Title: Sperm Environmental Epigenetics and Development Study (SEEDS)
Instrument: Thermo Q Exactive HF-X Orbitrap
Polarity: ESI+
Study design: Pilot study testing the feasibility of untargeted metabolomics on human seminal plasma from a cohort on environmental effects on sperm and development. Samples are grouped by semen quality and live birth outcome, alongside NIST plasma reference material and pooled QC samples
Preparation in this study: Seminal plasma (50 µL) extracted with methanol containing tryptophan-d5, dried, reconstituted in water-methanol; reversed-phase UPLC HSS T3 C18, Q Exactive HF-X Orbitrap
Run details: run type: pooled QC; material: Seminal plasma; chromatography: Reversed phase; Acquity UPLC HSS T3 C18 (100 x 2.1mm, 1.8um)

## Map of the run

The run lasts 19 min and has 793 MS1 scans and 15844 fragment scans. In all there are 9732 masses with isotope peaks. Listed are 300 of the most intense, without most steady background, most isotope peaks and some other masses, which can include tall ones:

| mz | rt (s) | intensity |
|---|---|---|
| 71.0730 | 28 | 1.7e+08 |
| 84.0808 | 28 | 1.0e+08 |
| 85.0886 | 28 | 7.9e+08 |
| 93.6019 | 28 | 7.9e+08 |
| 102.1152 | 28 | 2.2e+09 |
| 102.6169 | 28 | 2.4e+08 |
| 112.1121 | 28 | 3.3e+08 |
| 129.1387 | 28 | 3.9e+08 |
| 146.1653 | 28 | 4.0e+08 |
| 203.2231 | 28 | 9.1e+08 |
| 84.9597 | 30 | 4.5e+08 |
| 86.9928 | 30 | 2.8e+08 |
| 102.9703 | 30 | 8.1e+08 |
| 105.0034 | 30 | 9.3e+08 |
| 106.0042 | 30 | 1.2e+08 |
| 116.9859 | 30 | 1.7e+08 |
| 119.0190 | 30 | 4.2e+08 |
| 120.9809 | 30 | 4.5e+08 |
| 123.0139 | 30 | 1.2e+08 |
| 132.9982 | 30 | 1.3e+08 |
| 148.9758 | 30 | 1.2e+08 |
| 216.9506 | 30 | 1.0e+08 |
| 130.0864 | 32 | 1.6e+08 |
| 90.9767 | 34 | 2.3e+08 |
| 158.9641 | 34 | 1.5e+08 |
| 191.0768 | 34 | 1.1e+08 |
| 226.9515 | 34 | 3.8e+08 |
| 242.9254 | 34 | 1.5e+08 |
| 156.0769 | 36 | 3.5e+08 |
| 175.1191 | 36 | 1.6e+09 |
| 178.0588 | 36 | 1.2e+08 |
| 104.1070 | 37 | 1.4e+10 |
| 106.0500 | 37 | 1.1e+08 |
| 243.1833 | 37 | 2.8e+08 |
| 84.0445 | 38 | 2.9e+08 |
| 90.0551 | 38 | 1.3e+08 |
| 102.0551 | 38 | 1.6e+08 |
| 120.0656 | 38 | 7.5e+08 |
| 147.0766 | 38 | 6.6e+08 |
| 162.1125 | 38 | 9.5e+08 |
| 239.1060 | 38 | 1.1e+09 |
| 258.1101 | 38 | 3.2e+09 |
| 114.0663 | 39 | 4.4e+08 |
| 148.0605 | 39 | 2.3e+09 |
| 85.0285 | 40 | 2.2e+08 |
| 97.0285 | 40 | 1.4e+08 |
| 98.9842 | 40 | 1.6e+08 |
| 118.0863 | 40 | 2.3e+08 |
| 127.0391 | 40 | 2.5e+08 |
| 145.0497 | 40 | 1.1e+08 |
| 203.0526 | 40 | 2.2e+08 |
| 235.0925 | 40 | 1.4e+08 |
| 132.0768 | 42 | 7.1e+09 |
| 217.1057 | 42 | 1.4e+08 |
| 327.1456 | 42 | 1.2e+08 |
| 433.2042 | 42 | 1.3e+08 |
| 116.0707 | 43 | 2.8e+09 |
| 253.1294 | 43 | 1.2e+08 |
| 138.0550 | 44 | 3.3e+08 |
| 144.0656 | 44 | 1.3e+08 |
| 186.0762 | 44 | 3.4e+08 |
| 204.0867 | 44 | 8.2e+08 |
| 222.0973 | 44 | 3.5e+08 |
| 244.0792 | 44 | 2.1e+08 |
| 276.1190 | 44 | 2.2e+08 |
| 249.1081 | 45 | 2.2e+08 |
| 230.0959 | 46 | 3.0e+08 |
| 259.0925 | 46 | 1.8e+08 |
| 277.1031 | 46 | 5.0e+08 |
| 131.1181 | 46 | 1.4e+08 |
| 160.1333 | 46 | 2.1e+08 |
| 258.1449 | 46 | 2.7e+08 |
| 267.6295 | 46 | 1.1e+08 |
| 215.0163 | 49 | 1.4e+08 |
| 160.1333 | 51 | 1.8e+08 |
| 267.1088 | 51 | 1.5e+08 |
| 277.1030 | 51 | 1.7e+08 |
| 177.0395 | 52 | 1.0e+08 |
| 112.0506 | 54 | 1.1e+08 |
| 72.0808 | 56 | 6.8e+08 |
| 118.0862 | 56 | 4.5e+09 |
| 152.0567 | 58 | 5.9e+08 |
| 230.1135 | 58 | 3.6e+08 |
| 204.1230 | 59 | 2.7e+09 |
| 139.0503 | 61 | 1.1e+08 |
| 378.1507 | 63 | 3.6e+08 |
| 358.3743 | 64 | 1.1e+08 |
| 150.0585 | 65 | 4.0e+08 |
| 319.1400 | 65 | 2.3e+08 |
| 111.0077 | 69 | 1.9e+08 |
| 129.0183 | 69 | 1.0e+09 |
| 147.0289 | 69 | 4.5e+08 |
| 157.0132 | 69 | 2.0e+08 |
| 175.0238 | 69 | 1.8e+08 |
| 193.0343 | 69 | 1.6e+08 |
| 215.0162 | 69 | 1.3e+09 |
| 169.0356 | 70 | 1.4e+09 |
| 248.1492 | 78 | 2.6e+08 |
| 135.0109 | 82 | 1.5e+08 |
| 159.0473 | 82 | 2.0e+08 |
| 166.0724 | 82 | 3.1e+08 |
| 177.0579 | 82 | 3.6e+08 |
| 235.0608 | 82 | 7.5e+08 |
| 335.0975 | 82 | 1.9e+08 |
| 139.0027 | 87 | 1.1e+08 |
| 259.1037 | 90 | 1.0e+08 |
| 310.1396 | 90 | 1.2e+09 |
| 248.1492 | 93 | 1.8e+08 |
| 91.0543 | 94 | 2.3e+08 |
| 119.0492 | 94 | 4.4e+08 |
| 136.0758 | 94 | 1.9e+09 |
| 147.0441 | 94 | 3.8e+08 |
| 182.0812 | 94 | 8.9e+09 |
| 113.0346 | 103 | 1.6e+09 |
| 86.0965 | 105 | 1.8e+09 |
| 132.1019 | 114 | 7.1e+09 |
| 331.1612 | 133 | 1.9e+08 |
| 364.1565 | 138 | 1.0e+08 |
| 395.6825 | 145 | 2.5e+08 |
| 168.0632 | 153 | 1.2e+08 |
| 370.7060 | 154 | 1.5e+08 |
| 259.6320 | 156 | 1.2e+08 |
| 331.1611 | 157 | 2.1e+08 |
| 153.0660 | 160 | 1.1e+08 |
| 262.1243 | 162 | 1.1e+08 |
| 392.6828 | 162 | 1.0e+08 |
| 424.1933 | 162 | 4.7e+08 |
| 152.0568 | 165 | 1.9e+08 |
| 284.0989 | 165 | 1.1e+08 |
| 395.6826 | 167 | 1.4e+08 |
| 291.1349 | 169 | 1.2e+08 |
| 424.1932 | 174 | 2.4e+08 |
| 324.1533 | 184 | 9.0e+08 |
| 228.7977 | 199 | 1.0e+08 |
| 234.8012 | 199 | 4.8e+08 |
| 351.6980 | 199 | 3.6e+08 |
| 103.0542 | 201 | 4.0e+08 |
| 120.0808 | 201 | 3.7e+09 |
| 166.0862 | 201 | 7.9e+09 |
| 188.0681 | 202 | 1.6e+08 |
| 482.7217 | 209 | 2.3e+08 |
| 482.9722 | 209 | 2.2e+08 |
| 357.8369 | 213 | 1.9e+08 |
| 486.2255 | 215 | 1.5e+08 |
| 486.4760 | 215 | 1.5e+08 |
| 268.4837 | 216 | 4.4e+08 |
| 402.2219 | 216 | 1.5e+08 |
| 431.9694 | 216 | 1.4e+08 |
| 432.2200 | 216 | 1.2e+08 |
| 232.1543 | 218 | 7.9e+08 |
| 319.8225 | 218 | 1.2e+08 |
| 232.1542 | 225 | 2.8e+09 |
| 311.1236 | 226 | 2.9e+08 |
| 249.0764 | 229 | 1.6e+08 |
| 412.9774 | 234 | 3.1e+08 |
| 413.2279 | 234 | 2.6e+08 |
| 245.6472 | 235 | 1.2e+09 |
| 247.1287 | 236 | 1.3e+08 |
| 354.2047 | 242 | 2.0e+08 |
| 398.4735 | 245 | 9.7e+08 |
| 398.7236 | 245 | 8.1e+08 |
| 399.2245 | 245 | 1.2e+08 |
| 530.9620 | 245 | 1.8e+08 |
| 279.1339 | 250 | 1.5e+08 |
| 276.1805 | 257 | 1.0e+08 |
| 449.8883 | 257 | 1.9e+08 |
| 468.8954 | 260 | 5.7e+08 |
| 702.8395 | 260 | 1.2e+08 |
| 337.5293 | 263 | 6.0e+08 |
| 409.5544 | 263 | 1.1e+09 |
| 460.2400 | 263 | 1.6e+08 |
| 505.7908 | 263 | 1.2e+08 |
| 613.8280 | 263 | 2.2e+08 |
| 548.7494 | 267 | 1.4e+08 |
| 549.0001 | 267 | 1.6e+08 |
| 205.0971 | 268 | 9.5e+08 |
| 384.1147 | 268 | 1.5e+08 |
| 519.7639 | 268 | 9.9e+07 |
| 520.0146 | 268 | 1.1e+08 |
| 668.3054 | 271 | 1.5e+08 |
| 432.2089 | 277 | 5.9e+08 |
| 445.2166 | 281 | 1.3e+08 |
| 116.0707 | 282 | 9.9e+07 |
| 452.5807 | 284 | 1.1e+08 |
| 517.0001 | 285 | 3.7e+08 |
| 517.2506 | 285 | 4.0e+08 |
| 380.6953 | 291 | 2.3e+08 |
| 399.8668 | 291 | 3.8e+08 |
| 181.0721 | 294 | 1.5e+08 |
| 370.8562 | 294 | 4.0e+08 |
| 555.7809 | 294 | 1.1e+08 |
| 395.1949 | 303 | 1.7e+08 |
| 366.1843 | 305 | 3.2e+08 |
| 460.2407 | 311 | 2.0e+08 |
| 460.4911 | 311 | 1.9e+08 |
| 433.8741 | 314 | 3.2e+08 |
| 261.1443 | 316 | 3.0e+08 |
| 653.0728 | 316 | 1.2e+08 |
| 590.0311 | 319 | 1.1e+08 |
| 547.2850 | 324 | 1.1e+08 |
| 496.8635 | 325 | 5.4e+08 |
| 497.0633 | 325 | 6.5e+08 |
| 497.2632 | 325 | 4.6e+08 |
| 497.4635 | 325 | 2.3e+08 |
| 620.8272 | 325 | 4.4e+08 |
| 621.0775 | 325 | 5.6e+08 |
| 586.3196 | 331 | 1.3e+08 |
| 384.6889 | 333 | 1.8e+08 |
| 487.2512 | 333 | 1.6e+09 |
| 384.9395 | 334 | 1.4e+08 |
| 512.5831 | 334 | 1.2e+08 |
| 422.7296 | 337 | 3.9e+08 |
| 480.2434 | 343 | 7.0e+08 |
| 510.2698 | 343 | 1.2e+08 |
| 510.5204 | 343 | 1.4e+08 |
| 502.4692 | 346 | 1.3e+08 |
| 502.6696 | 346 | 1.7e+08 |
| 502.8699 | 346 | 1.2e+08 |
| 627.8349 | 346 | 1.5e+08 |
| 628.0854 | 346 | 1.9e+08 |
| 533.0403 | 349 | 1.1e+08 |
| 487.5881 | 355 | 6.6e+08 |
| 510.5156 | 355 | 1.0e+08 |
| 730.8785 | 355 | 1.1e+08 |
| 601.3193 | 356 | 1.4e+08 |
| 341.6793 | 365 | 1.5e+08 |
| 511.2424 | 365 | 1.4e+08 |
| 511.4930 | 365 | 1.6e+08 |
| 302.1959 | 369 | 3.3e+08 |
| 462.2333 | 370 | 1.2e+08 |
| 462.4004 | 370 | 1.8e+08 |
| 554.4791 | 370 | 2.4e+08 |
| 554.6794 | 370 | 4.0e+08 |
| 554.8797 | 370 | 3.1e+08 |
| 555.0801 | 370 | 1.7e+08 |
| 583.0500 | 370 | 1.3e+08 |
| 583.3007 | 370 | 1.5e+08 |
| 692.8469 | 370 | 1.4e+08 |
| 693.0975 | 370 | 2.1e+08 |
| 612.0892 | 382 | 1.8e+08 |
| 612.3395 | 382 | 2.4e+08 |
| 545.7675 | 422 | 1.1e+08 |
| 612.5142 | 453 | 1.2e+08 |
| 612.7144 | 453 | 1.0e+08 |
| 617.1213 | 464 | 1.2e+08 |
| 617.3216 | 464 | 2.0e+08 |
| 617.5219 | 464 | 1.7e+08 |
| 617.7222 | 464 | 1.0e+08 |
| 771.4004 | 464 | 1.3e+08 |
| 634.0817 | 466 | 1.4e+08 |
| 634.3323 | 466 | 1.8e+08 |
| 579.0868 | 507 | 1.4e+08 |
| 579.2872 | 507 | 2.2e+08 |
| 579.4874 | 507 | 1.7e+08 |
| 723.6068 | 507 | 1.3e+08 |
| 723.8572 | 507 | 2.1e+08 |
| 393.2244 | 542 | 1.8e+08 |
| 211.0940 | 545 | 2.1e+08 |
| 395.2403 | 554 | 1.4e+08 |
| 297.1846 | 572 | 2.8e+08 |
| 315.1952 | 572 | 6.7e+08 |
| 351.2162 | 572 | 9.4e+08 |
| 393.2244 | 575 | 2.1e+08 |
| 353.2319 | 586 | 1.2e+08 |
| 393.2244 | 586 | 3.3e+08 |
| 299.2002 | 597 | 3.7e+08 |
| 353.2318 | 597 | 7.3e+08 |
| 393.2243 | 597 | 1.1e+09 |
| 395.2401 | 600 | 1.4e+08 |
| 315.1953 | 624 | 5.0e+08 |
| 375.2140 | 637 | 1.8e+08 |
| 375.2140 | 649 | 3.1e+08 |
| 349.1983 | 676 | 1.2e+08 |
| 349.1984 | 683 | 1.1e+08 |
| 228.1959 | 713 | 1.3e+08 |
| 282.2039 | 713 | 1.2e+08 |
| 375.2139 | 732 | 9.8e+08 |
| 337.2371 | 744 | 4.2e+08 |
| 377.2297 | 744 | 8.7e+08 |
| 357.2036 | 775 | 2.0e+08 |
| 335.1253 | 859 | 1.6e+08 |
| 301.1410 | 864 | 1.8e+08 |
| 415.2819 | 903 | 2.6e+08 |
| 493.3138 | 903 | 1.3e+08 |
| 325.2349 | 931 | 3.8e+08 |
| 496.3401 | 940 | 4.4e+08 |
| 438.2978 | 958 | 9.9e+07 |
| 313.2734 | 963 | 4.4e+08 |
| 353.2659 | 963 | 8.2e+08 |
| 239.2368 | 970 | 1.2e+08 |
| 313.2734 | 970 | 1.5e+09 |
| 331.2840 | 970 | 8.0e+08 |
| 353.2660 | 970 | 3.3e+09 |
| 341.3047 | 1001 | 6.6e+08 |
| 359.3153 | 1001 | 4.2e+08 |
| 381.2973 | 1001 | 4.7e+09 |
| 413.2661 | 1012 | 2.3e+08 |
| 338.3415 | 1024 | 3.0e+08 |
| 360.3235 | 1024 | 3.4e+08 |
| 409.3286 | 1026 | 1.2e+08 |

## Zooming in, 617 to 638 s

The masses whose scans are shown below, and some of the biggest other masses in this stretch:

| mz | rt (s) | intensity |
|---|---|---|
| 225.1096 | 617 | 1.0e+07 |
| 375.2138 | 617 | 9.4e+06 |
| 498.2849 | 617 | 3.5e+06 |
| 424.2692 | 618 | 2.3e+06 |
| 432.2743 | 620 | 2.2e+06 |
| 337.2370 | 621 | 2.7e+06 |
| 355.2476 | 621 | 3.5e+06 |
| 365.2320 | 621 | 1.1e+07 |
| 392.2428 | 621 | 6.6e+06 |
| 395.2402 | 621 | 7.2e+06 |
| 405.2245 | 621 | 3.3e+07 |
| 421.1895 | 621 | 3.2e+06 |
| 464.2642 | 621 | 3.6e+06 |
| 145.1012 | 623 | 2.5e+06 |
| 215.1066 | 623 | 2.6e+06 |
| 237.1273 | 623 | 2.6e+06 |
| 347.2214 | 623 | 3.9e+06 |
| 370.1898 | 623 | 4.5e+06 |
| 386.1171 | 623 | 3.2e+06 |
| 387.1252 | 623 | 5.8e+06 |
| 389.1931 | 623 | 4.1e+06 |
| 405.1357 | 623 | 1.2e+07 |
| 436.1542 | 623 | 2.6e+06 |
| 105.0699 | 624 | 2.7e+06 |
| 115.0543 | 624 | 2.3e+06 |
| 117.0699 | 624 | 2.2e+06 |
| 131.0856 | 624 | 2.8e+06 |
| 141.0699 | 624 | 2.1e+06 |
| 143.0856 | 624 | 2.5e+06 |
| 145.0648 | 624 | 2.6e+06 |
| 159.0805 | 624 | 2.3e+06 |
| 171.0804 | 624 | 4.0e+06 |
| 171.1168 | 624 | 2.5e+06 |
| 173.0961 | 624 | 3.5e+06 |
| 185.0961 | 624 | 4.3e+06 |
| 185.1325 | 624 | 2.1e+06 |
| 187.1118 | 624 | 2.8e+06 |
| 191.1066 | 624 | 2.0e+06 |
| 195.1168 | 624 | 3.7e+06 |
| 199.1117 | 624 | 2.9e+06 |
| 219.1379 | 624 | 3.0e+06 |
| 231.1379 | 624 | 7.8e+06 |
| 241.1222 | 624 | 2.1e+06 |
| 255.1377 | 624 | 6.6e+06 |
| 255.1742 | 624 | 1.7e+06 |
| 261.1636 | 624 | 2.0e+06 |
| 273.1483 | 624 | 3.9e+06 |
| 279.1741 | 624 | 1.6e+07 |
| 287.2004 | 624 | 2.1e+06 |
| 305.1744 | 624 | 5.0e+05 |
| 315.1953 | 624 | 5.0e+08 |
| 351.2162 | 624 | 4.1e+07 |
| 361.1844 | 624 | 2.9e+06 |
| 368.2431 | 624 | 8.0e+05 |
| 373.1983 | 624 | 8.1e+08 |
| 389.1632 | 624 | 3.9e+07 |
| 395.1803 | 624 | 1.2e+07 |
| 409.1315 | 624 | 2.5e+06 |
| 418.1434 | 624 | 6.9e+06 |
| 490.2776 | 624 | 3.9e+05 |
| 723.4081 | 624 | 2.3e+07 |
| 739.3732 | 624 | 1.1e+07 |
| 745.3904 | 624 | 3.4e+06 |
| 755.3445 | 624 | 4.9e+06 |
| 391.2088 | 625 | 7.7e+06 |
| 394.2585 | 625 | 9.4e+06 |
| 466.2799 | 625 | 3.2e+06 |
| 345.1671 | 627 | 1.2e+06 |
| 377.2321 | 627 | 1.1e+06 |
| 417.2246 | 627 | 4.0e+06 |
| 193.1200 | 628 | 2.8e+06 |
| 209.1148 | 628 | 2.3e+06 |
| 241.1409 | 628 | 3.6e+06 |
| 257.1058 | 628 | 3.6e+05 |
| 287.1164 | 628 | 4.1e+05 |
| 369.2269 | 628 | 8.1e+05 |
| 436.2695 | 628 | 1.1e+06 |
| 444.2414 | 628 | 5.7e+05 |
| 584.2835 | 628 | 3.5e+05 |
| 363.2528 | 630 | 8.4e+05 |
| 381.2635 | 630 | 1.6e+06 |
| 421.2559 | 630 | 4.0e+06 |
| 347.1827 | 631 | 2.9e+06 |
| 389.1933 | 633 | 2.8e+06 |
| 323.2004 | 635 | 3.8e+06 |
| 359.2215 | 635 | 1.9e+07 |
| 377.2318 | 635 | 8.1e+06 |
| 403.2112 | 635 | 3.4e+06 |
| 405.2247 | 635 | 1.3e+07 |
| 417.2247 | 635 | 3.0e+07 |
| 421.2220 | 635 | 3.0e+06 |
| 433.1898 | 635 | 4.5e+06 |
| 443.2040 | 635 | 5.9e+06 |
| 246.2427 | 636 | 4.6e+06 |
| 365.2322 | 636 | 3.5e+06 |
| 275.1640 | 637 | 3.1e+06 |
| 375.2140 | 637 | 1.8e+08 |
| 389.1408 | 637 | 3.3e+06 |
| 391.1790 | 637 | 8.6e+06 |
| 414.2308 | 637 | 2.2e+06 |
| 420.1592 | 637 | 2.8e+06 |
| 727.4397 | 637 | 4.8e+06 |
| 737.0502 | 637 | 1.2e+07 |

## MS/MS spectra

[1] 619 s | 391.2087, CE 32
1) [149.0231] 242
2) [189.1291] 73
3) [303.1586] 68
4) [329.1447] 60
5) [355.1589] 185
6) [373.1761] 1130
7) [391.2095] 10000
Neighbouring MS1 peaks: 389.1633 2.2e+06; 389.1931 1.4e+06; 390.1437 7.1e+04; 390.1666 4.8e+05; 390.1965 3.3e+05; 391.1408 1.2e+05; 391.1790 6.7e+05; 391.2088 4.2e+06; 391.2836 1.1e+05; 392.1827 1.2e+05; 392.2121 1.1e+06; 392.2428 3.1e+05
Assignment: Ion C20H32NaO6+, likely [M+Na]+ of C20H32O6; structure open.

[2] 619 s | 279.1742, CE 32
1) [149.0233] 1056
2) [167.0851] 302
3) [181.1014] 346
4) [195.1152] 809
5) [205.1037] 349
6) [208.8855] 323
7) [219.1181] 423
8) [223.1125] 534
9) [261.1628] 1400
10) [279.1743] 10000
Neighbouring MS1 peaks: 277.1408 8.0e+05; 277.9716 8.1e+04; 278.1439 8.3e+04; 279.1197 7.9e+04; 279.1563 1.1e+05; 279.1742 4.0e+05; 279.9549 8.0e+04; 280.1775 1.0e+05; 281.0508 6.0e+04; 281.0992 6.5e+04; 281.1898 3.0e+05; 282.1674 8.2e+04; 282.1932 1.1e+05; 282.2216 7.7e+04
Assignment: Composition C20H23O+; not identified further.

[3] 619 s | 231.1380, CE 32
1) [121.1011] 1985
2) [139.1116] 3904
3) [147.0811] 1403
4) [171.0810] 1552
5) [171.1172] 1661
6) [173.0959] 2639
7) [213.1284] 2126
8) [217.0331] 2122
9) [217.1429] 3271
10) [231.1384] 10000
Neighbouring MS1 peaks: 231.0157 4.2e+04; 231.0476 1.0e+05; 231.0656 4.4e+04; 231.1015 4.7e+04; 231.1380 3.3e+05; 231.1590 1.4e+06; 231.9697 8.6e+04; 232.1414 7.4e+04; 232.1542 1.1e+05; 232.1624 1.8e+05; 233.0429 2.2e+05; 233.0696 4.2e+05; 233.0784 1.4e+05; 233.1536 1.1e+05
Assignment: Composition C15H19O2+; not identified further.
Peak formulas, by exact mass: 231.1384: precursor | 213.1284: C15H17O+ (loss of H2O) | 173.0959: C12H13O+ (loss of C3H6O) | 171.1172: C13H15+ (loss of C2H4O2) | 171.0810: C12H11O+ (loss of C3H8O) | 147.0811: C10H11O+ (loss of C5H8O) | 139.1116: C9H15O+ (loss of C6H4O) | 121.1011: C9H13+

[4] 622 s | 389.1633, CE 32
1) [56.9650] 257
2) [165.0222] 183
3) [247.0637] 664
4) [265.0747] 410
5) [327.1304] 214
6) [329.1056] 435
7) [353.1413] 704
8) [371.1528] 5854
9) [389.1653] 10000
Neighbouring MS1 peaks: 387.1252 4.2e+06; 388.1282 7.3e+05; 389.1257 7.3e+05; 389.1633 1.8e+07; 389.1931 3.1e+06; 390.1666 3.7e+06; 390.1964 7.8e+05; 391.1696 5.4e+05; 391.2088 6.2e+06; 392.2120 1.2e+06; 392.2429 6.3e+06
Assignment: Reads as metal adduct ion.

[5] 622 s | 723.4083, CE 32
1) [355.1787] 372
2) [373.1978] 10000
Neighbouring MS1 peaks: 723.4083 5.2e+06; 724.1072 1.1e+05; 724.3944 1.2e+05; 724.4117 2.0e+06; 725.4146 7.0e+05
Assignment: Ion formula probably C40H60NaO10+.
Peak formulas, by exact mass: 373.1978: C20H30NaO5+

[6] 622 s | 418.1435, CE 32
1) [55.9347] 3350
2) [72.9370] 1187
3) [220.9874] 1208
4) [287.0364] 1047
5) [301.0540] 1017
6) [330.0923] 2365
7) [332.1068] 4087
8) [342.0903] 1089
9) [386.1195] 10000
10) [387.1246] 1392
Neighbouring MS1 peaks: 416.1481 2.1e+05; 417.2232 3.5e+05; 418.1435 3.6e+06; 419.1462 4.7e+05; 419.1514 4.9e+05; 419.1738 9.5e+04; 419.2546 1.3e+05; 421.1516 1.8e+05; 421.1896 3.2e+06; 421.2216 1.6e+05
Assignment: Reads as iron adduct ion (FeC18H33NO4Cl+).

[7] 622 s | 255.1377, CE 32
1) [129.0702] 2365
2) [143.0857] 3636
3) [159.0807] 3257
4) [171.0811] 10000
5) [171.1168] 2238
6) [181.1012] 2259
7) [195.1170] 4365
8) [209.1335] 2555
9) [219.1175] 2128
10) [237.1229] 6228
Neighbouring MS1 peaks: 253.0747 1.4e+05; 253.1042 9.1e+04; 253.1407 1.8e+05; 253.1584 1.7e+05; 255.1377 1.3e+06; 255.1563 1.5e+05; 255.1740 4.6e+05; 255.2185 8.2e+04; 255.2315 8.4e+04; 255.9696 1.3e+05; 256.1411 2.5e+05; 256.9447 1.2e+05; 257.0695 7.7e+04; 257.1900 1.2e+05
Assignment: Precursor loses 2 H2O to 219.1175, CH2O2 to 209.1335, C2H4O2 to 195.1170. By mass alone: 171.1168 C13H15+, 143.0857 C11H11+, 129.0702 C10H9+.

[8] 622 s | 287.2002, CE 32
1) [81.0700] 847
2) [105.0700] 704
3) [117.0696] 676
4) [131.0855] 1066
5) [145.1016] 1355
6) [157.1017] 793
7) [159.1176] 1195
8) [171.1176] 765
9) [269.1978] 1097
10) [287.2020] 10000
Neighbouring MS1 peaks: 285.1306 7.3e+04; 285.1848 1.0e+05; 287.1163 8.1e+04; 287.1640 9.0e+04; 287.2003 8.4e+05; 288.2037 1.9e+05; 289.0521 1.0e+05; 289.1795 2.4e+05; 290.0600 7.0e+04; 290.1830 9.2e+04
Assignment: Composition C19H27O2+; not identified further.
Peak formulas, by exact mass: 287.2020: precursor | 171.1176: C13H15+ | 159.1176: C12H15+ | 157.1017: C12H13+ | 145.1016: C11H13+ | 131.0855: C10H11+ | 117.0696: C9H9+ | 105.0700: C8H9+ | 81.0700: C6H9+

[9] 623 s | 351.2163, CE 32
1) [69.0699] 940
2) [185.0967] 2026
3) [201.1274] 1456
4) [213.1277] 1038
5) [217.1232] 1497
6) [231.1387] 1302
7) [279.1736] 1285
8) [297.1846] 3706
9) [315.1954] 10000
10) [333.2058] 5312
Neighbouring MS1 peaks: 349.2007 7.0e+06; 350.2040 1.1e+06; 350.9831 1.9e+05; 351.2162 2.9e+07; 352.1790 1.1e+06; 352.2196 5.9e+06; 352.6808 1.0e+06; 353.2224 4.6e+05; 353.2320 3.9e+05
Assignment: Ion C20H31O5+, likely [M+H]+ of C20H30O5; structure open.
Peak formulas, by exact mass: 333.2058: C20H29O4+ (loss of H2O) | 315.1954: C20H27O3+ (loss of 2 H2O) | 297.1846: C20H25O2+ (loss of 3 H2O) | 279.1736: C20H23O+ | 231.1387: C15H19O2+ | 217.1232: C14H17O2+ | 201.1274: C14H17O+ | 185.0967: C13H13O+ | 69.0699: C5H9+

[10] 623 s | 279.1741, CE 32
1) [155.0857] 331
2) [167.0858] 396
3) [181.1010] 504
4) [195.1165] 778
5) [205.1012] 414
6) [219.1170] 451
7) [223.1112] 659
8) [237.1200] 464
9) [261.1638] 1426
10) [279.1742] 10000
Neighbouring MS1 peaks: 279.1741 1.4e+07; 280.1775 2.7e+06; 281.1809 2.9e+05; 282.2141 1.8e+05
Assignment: Comes out with scan 9, whose fragments include this mass, so it may be a piece formed before the scan. Going by this scan only: A weak lead: FA 20:8, C20H24O2, [M+H-H2O]+.
Peak formulas, by exact mass: 279.1742: precursor | 261.1638: C20H21+ (loss of H2O) | 223.1112: C16H15O+ (loss of C4H8) | 219.1170: C17H15+ (loss of C3H8O) | 205.1012: C16H13+ (loss of C4H10O) | 195.1165: C15H15+ (loss of C5H8O) | 181.1010: C14H13+ (loss of C6H10O) | 167.0858: C13H11+ | 155.0857: C12H11+

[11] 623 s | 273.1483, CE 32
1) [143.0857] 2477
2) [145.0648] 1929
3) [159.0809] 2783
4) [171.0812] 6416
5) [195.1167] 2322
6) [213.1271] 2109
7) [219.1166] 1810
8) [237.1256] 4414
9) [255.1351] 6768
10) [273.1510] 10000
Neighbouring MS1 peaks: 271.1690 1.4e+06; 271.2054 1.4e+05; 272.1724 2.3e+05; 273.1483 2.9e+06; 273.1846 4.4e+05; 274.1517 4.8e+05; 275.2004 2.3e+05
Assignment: Precursor loses 3 H2O to 219.1166, C2H4O2 to 213.1271. By mass alone: 143.0857 C11H11+.

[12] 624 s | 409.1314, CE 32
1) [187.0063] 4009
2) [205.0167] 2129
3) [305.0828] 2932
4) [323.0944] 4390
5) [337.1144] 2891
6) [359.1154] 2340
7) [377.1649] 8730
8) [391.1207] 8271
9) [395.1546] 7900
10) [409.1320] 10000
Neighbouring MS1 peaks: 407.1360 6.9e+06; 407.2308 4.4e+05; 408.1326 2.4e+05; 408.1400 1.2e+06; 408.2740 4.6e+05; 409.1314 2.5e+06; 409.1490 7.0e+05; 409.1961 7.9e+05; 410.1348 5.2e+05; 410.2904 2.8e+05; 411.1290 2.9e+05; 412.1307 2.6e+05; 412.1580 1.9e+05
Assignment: Precursor loses H2O to 391.1207.

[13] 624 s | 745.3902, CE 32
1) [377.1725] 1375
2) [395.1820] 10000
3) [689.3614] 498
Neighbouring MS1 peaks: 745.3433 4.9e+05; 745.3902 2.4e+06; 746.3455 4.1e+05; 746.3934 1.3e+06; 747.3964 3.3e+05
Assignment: Unassigned.

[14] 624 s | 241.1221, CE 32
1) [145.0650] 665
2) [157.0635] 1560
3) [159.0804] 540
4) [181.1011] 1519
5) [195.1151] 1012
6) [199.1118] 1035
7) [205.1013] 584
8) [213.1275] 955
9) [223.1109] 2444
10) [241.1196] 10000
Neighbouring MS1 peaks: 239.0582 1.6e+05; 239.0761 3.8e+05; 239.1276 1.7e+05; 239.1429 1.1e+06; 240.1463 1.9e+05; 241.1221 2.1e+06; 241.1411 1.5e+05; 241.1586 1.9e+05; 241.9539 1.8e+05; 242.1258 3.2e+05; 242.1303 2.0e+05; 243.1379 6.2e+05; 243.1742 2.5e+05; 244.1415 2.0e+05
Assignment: Precursor loses H2O to 223.1109, CO to 213.1275, C2H2O to 199.1118, C2H4O2 to 181.1011.

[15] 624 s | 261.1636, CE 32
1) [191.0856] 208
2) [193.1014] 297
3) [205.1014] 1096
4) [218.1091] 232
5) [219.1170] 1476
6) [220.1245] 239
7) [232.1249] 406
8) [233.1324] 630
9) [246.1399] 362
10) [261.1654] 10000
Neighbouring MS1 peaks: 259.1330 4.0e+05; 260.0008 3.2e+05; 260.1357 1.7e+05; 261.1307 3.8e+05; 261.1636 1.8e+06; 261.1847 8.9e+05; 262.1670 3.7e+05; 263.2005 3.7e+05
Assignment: Comes out with scan 10, and together they fit one molecule, C20H24O2, as [M+H-H2O]+ there and [M+H-2H2O]+ here. The ion is then C20H21+.
Peak formulas, by exact mass: 261.1654: precursor | 246.1399: C19H18+• | 233.1324: C18H17+ (loss of C2H4) | 232.1249: C18H16+• | 220.1245: C17H16+• | 219.1170: C17H15+ (loss of C3H6) | 218.1091: C17H14+• | 205.1014: C16H13+ (loss of C4H8) | 193.1014: C15H13+ (loss of C5H8) | 191.0856: C15H11+ (loss of C5H10)

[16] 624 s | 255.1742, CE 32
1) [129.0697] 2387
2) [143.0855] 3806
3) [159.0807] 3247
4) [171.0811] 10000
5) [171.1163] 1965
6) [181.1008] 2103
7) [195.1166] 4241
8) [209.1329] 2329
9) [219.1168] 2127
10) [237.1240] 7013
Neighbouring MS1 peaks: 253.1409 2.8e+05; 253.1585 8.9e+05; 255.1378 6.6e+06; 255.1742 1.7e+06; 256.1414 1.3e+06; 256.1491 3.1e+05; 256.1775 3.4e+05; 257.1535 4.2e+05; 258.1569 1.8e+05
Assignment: Composition C18H23O+; not identified further. This ion alone may not settle the call.
Peak formulas, by exact mass: 209.1329: C16H17+ (loss of C2H6O) | 195.1166: C15H15+ (loss of C3H8O) | 181.1008: C14H13+ (loss of C4H10O) | 171.1163: C13H15+ (loss of C5H8O) | 171.0811: C12H11O+ (loss of C6H12) | 159.0807: C11H11O+ (loss of C7H12) | 143.0855: C11H11+ | 129.0697: C10H9+

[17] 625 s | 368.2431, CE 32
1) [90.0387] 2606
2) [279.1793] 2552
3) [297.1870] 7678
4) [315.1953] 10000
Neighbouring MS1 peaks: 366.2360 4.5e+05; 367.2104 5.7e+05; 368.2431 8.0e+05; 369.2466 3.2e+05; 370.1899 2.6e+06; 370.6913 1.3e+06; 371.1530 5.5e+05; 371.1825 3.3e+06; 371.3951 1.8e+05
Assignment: Ion C20H34NO5+, likely [M+NH4]+ of C20H30O5; structure open.

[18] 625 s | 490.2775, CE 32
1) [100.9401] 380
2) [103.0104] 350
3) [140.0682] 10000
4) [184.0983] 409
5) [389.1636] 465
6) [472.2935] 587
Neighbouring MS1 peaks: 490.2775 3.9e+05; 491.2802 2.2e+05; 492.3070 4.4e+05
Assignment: Ion formula probably C25H41NNaO7+.
Peak formulas, by exact mass: 140.0682: C5H11NNaO2+

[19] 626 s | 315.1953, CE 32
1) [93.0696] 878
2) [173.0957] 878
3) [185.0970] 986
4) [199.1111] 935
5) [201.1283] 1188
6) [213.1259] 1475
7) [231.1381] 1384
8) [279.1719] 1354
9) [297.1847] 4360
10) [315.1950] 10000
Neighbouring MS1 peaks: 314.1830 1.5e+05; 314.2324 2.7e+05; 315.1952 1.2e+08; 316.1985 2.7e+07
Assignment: Elutes with scan 9, and together they fit one molecule, C20H30O5, as [M+H]+ there and [M+H-2H2O]+ here. The ion is then C20H27O3+.
Chance of each structure for C20H28O4 [M+H-H2O]+: PGB3 (LMFA03010141), CCC=CCC(O)C=CC1=C(CC=CCCCC(=O)O)C(=O)CC1 (0.15) | something else (0.85)
Peak formulas, by exact mass: 315.1950: precursor | 297.1847: C20H25O2+ (loss of H2O) | 231.1381: C15H19O2+ (loss of C5H8O) | 201.1283: C14H17O+ | 199.1111: C14H15O+ | 185.0970: C13H13O+ | 173.0957: C12H13O+ | 93.0696: C7H9+

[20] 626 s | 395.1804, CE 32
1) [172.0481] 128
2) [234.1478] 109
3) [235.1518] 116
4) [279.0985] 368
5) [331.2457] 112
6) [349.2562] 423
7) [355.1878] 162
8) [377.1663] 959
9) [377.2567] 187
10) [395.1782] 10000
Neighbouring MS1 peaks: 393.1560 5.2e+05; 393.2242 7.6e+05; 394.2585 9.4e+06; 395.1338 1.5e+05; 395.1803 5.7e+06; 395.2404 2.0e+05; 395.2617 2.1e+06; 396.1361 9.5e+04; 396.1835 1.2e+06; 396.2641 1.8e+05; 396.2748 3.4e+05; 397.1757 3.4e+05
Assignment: Elutes with scan 9, and together they fit one molecule, C20H30O5, as [M+H]+ there and [M+2Na-H]+ here. From this scan alone: Unassigned.

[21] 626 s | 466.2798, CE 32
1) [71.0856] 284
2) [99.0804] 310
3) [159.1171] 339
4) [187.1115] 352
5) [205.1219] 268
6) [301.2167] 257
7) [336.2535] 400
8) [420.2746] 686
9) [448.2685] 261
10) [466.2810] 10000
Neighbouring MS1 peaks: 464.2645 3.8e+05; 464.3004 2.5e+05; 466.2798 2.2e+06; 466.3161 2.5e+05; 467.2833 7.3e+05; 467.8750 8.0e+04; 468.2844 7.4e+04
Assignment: Composition C25H40NO7+; not identified further.
Peak formulas, by exact mass: 466.2810: precursor | 448.2685: C25H38NO6+ (loss of H2O) | 420.2746: C24H38NO5+ (loss of CH2O2) | 336.2535: C20H34NO3+ | 301.2167: C20H29O2+ | 205.1219: C13H17O2+ | 187.1115: C13H15O+ | 159.1171: C12H15+ | 99.0804: C6H11O+ | 71.0856: C5H11+

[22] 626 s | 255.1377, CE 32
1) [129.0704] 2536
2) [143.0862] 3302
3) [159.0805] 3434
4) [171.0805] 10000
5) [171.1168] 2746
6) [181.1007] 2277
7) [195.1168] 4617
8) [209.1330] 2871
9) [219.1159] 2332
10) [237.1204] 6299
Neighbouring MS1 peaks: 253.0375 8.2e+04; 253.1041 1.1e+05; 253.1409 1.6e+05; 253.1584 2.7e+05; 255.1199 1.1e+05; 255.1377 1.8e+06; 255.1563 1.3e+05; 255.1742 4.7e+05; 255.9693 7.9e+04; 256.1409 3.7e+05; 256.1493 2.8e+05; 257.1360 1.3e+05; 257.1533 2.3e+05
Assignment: Precursor loses 2 H2O to 219.1159, CH2O2 to 209.1330, C2H4O2 to 195.1168. By mass alone: 171.1168 C13H15+, 143.0862 C11H11+, 129.0704 C10H9+.

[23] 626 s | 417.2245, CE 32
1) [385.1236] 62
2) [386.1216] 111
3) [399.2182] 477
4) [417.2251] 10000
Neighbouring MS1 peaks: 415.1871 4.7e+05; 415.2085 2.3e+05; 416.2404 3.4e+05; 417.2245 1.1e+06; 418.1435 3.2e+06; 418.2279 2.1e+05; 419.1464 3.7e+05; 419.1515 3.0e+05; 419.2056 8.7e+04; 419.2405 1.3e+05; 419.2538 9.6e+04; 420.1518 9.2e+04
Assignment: Ion formula probably C22H34NaO6+. A better scan would help confirm this.

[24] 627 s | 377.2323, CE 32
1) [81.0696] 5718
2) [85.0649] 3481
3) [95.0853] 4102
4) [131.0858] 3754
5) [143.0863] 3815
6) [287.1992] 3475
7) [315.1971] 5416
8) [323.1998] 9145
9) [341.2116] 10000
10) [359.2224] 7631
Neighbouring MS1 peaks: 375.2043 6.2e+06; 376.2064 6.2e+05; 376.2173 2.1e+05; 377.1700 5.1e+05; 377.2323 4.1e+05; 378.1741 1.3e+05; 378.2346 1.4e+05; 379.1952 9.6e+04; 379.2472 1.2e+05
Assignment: Composition C22H33O5+; not identified further.
Chance of each structure for C22H32O5 [M+H]+: 20-epi-20-E4t-NeuroP, CCC(O)C=CC1C(O)CC(=O)C1CC=CCC=CCC=CCCC(=O)O (0.09) | 17-hydroxy-E4-neuroprostane, CCC=CCC(O)C=CC1C(O)CC(=O)C1CC=CCC=CCCC(=O)O (0.07) | CCC=CCC=CCC1C(=O)CC(O)C1C=CC(O)CC=CCCC(=O)O (0.03) | something else (0.81)
Peak formulas, by exact mass: 359.2224: C22H31O4+ (loss of H2O) | 341.2116: C22H29O3+ (loss of 2 H2O) | 323.1998: C22H27O2+ (loss of 3 H2O) | 143.0863: C11H11+ | 131.0858: C10H11+ | 95.0853: C7H11+ | 85.0649: C5H9O+ | 81.0696: C6H9+

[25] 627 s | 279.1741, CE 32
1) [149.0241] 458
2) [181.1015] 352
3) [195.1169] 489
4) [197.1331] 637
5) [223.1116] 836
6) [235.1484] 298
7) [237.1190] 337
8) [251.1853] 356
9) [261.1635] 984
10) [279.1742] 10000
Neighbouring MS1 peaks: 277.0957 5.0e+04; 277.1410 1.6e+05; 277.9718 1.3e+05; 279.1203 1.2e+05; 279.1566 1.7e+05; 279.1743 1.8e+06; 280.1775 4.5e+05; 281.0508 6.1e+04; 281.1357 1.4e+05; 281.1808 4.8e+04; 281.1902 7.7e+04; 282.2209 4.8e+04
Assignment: Elutes with scan 9, whose fragments include this mass, so it may be a piece broken off in the ion source. Without that clue: Composition C20H23O+; not identified further.
Peak formulas, by exact mass: 279.1742: precursor | 261.1635: C20H21+ (loss of H2O) | 235.1484: C18H19+ (loss of C2H4O) | 223.1116: C16H15O+ (loss of C4H8) | 197.1331: C15H17+ (loss of C5H6O) | 195.1169: C15H15+ (loss of C5H8O) | 181.1015: C14H13+ (loss of C6H10O)

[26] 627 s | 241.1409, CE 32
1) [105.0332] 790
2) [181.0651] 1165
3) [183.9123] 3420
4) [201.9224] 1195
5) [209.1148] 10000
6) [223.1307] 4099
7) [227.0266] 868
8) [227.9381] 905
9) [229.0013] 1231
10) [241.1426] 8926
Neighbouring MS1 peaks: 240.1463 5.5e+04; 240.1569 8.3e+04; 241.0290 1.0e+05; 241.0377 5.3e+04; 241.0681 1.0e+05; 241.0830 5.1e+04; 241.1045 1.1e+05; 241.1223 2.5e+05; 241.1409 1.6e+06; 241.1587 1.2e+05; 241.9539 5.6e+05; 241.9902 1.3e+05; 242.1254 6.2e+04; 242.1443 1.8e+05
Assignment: Precursor loses H2O to 223.1307, CH4O to 209.1148.

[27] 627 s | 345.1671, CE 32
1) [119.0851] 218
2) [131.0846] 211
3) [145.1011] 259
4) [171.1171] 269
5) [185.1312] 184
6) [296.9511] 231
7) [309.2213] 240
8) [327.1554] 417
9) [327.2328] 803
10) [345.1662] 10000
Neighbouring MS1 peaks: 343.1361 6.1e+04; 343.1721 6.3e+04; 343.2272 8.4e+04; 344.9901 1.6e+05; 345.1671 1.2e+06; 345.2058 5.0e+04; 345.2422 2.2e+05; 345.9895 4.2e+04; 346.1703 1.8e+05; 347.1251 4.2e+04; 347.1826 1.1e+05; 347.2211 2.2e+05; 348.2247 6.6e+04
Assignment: By mass alone: 171.1171 C13H15+, 145.1011 C11H13+, 119.0851 C9H11+.

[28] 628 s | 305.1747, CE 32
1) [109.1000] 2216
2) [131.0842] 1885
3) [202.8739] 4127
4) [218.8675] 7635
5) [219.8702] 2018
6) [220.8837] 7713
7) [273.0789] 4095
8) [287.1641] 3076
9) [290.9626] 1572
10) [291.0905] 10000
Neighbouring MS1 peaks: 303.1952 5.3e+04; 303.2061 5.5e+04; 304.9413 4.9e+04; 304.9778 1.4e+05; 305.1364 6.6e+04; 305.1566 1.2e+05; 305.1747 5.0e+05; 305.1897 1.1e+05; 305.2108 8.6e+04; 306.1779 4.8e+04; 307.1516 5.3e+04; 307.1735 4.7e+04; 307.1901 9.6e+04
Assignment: Ion formula probably C18H25O4+. This spectrum alone may not be enough to confirm it. Much of the strong signal is not assigned to this ion. The spectrum may be mixed.

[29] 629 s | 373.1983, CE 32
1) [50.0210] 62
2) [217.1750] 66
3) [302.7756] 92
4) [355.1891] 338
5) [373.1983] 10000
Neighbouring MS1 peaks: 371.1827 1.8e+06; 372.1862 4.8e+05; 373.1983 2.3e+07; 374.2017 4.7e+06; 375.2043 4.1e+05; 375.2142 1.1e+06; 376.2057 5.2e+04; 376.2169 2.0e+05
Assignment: Comes out with scan 9, and together they fit one molecule, C20H30O5, as [M+H]+ there and [M+Na]+ here. That would make the ion C20H30NaO5+.
Peak formulas, by exact mass: 373.1983: precursor | 355.1891: C20H28NaO4+ (loss of H2O)

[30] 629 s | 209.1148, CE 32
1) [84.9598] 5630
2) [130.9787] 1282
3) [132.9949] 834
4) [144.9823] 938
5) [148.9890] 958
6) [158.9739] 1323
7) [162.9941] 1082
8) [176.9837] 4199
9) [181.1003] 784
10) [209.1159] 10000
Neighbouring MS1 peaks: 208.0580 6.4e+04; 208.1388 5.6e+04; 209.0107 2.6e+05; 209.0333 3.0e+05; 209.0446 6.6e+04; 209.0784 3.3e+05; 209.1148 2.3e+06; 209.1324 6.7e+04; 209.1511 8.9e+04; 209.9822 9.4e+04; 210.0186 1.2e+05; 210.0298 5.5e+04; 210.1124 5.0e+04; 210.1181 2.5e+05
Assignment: Composition C10H18NaO3+; not identified further. This ion alone may not settle the call. Much of the strong signal is not assigned to this ion.

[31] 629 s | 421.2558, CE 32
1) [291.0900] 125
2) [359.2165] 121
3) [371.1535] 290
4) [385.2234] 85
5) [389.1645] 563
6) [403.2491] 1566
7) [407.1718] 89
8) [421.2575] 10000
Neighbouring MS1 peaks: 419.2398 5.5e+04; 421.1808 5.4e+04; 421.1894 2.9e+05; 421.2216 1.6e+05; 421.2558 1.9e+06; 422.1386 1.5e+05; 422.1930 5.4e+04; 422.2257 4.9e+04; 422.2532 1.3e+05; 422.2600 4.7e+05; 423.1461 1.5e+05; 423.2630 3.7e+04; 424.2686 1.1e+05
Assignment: Ion formula probably C22H38NaO6+. A better scan would help confirm this.

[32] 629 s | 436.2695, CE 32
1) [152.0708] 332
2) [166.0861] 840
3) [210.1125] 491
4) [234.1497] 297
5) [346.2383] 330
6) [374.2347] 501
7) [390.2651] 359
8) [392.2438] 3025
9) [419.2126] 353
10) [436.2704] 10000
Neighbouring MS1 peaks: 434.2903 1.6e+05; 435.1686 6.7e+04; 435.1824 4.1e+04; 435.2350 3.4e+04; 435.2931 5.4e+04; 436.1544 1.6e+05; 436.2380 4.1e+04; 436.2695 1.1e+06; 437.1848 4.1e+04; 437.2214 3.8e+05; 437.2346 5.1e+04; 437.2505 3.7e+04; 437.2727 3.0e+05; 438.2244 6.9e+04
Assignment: Composition C24H38NO6+; not identified further.
Peak formulas, by exact mass: 436.2704: precursor | 392.2438: C22H34NO5+ (loss of C2H4O) | 390.2651: C23H36NO4+ (loss of CH2O2) | 346.2383: C21H32NO3+ (loss of C3H6O3) | 234.1497: C14H20NO2+ | 210.1125: C11H16NO3+ | 166.0861: C9H12NO2+ | 152.0708: C8H10NO2+

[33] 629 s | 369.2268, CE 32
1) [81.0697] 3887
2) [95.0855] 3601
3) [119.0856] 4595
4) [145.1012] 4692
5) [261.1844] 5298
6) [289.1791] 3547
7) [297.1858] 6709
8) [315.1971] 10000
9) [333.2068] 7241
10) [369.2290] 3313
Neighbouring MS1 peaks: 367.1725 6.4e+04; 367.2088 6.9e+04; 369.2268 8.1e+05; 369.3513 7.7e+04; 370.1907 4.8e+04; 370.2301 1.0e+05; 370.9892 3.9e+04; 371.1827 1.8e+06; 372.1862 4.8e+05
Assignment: Ion C20H33O6+, likely [M+H]+ of C20H32O6; structure open.
Peak formulas, by exact mass: 369.2290: precursor | 333.2068: C20H29O4+ (loss of 2 H2O) | 297.1858: C20H25O2+ | 289.1791: C18H25O3+ | 261.1844: C17H25O2+ | 145.1012: C11H13+ | 119.0856: C9H11+ | 95.0855: C7H11+ | 81.0697: C6H9+

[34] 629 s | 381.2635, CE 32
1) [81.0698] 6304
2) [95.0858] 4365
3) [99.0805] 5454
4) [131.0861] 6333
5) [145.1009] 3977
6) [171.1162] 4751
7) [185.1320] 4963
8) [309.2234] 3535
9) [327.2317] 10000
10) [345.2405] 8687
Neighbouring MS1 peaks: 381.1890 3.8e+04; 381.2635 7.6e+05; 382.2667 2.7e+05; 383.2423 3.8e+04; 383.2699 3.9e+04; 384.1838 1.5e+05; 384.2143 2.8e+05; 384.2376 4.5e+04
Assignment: Composition C22H37O5+; not identified further.
Peak formulas, by exact mass: 327.2317: C22H31O2+ (loss of 3 H2O) | 185.1320: C14H17+ | 171.1162: C13H15+ | 145.1009: C11H13+ | 131.0861: C10H11+ | 99.0805: C6H11O+ | 95.0858: C7H11+ | 81.0698: C6H9+

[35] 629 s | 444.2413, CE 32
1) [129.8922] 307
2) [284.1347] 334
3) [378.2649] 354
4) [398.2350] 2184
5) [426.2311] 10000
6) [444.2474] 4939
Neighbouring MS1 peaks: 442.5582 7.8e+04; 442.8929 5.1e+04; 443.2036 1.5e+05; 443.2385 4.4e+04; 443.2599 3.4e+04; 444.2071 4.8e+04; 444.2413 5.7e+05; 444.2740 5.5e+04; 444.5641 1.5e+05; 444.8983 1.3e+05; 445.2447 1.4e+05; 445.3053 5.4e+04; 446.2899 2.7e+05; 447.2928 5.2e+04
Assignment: Composition C22H38NO6S+; not identified further.
Peak formulas, by exact mass: 426.2311: C22H36NO5S+ (loss of H2O) | 398.2350: C21H36NO4S+ (loss of CH2O2)

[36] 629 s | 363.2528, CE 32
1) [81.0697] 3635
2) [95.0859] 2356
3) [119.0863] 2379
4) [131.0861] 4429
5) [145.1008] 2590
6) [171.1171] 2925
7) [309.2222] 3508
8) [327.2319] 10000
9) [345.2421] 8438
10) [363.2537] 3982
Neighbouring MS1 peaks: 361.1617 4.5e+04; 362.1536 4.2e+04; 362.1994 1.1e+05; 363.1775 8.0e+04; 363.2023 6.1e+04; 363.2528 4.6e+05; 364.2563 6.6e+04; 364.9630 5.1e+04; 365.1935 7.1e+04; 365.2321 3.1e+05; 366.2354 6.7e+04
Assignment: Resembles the [M+H]+ spectrum of Alfaxalone (CC(=O)C1CCC2C3CCC4CC(O)CCC4(C)C3C(=O)CC12C, m/z 333.2424); the precursor differs by +CH2O. 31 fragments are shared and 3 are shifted. Formula C22H34O4, [M+H]+. The link is tentative.
Peak formulas, by exact mass: 363.2537: precursor | 345.2421: C22H33O3+ (loss of H2O) | 327.2319: C22H31O2+ (loss of 2 H2O) | 309.2222: C22H29O+ (loss of 3 H2O) | 171.1171: C13H15+ | 145.1008: C11H13+ | 131.0861: C10H11+ | 119.0863: C9H11+ | 95.0859: C7H11+ | 81.0697: C6H9+

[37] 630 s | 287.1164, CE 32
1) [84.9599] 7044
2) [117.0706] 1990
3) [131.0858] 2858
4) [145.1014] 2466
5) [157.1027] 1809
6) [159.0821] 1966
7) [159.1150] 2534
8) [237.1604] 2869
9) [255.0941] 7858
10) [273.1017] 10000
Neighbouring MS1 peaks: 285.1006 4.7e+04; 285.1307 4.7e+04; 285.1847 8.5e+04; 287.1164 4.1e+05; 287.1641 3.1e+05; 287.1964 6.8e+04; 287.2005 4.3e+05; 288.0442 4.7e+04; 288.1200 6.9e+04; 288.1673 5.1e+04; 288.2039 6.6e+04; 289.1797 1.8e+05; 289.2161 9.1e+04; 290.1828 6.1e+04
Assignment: By mass alone: 145.1014 C11H13+, 131.0858 C10H11+, 117.0706 C9H9+. The spectrum may be mixed.

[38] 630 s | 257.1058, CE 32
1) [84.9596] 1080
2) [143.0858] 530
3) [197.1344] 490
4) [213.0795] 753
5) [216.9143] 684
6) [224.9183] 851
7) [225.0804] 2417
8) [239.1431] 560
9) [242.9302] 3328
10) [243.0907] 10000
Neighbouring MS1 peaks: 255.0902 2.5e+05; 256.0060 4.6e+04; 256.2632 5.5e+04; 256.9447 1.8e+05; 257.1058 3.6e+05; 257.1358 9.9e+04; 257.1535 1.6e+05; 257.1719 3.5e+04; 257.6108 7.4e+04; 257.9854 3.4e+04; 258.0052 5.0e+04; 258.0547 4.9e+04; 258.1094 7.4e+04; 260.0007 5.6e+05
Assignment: Unassigned. The spectrum may be mixed.

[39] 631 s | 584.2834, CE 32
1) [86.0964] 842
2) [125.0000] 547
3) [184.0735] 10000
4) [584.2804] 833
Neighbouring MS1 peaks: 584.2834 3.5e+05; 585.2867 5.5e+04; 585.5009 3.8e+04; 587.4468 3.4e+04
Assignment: Ranked ion formulas (unconfirmed): C25H47NO12P+ 0.73. Under C25H47NO12P+: fragments: 184.0735 C5H15NO4P+, 125.0000 C2H6O4P+, 86.0964 C5H12N+.

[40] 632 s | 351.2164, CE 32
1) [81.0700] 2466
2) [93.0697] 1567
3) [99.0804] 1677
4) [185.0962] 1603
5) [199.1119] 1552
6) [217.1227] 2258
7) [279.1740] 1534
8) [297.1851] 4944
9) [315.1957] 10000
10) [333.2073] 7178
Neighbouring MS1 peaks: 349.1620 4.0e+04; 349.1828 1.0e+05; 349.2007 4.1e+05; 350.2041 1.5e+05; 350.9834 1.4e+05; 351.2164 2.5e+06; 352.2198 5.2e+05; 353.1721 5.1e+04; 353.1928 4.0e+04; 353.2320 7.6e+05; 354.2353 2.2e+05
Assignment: Composition C20H31O5+; not identified further.
Peak formulas, by exact mass: 333.2073: C20H29O4+ (loss of H2O) | 315.1957: C20H27O3+ (loss of 2 H2O) | 297.1851: C20H25O2+ (loss of 3 H2O) | 279.1740: C20H23O+ | 217.1227: C14H17O2+ | 185.0962: C13H13O+ | 99.0804: C6H11O+ | 93.0697: C7H9+ | 81.0700: C6H9+

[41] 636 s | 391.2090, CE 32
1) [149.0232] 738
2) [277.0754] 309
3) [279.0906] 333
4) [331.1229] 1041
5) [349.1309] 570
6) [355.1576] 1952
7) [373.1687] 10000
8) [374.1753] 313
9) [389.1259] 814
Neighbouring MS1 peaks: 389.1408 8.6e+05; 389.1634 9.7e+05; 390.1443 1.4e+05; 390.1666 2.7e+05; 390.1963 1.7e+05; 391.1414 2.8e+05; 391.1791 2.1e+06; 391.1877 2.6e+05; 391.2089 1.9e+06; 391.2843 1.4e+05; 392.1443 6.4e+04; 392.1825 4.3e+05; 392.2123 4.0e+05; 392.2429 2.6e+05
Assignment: Ion formula probably C20H32NaO6+. A better scan would help confirm this. The spectrum may be mixed.

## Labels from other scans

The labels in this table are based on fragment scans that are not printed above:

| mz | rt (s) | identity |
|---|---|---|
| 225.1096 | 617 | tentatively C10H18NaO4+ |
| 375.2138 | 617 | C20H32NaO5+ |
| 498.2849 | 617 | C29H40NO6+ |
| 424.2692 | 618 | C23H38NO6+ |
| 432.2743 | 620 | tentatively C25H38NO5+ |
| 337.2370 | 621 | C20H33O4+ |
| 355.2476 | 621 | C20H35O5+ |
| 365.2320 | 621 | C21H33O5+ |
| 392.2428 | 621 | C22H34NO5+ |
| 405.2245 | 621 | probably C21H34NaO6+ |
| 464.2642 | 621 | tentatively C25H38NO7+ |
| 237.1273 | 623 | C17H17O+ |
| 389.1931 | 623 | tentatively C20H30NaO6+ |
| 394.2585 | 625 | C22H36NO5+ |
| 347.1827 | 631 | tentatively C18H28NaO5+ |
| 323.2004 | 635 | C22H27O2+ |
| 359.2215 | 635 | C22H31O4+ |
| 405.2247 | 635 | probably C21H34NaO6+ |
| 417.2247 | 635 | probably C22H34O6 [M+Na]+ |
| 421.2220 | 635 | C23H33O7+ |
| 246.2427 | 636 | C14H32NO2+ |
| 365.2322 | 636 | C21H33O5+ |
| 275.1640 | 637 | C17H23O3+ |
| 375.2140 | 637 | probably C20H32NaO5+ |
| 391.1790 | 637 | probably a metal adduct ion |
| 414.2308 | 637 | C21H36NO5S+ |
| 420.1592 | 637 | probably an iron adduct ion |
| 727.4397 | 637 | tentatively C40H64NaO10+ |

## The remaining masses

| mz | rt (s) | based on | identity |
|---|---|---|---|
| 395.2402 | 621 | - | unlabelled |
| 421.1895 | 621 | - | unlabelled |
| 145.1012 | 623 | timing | probably an in-source fragment of the molecule that gives 287.2004 (C19H27O2+) |
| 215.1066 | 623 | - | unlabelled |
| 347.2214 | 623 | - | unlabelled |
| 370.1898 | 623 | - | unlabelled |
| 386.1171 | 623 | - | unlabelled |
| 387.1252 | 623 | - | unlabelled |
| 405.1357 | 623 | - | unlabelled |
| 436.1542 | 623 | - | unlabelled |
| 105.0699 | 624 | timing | probably an in-source fragment of the molecule that gives 287.2004 (C19H27O2+) |
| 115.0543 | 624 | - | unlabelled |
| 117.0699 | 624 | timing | probably an in-source fragment of the molecule that gives 287.2004 (C19H27O2+) |
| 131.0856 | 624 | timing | probably an in-source fragment of the molecule that gives 287.2004 (C19H27O2+) |
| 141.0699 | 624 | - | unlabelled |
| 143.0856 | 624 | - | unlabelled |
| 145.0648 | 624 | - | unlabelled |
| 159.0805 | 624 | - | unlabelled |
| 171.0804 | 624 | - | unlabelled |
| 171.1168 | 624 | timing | probably an in-source fragment of the molecule that gives 287.2004 (C19H27O2+) |
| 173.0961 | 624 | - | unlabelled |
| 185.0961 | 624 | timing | probably an in-source fragment of the molecule that gives 351.2162 (C20H30O5) |
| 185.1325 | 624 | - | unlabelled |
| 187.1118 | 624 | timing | probably an in-source fragment of the molecule that gives 466.2799 (C25H40NO7+) |
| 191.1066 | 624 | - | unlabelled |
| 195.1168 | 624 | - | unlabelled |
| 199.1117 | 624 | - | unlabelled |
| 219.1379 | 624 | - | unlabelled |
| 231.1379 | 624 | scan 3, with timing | C15H19O2+, probably an in-source fragment of the molecule that gives 351.2162 (C20H30O5) |
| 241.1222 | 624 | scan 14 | unlabelled |
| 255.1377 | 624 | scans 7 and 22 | unlabelled |
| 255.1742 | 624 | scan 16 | probably C18H23O+ |
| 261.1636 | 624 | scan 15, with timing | probably [M+H-2H2O]+ of the molecule that gives 279.1741 (tentatively FA 20:8) |
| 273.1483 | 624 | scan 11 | unlabelled |
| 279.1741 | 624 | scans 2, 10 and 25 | tentatively FA 20:8, C20H24O2 [M+H-H2O]+ |
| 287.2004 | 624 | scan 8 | C19H27O2+ |
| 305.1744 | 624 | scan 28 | tentatively C18H25O4+ (the spectrum may be mixed) |
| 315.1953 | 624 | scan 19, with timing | probably [M+H-2H2O]+ of the molecule that gives 351.2162 (C20H30O5) |
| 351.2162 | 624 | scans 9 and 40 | probably C20H30O5 [M+H]+ |
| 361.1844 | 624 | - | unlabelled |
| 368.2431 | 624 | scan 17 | probably C20H30O5 [M+NH4]+ |
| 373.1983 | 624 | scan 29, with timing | probably [M+Na]+ of the molecule that gives 351.2162 (C20H30O5) |
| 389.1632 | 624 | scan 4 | probably a metal adduct ion |
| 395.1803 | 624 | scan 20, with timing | probably [M+2Na-H]+ of the molecule that gives 351.2162 (C20H30O5) |
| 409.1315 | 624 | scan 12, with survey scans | probably an isotope peak of 407.1360 |
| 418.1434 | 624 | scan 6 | probably an iron adduct ion |
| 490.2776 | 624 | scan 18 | tentatively C25H41NNaO7+ |
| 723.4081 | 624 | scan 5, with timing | probably [2M+Na]+ of the molecule that gives 351.2162 (C20H30O5) |
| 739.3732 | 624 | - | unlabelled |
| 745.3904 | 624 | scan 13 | unlabelled |
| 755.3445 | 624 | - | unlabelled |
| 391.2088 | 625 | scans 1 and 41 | probably C20H32O6 [M+Na]+ |
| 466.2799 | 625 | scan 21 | C25H40NO7+ |
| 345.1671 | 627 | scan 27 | unlabelled |
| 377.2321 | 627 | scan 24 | C22H33O5+ |
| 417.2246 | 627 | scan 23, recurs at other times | tentatively C22H34NaO6+ (perhaps background, or a peak's tail) |
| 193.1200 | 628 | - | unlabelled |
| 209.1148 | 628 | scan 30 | probably C10H18NaO3+ (the spectrum may be mixed) |
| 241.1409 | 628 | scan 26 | unlabelled |
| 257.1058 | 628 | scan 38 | unlabelled |
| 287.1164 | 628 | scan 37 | unlabelled |
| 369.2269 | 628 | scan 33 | probably C20H32O6 [M+H]+ |
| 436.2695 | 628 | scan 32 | C24H38NO6+ |
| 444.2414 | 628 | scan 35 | C22H38NO6S+ |
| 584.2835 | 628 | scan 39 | unlabelled |
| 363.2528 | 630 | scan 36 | probably C22H34O4 [M+H]+ |
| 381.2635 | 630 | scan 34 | C22H37O5+ |
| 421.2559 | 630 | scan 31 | tentatively C22H38NaO6+ |
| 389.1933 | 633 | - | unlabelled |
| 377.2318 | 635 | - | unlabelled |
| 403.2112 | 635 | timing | probably [M+H-H2O]+ of the molecule that gives 421.2220 (C23H32O7) |
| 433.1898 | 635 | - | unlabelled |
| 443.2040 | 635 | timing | probably [M+Na]+ of the molecule that gives 421.2220 (C23H32O7) |
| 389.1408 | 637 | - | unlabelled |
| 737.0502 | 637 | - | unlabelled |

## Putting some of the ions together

- At 624 s, 2 masses probably come from one molecule, tentatively FA 20:8 (C20H24O2): 279.1741 [M+H-H2O]+ and 261.1636 [M+H-2H2O]+.
- At 624 s, 7 masses probably come from one molecule, C20H30O5: 351.2162 [M+H]+, 373.1983 [M+Na]+, 315.1953 [M+H-2H2O]+, 395.1803 [M+2Na-H]+, 723.4081 [2M+Na]+, 185.0961 fragment and 231.1379 fragment.
- At 635 s, 3 masses probably come from one molecule, C23H32O7: 421.2220 [M+H]+, 443.2040 [M+Na]+ and 403.2112 [M+H-H2O]+.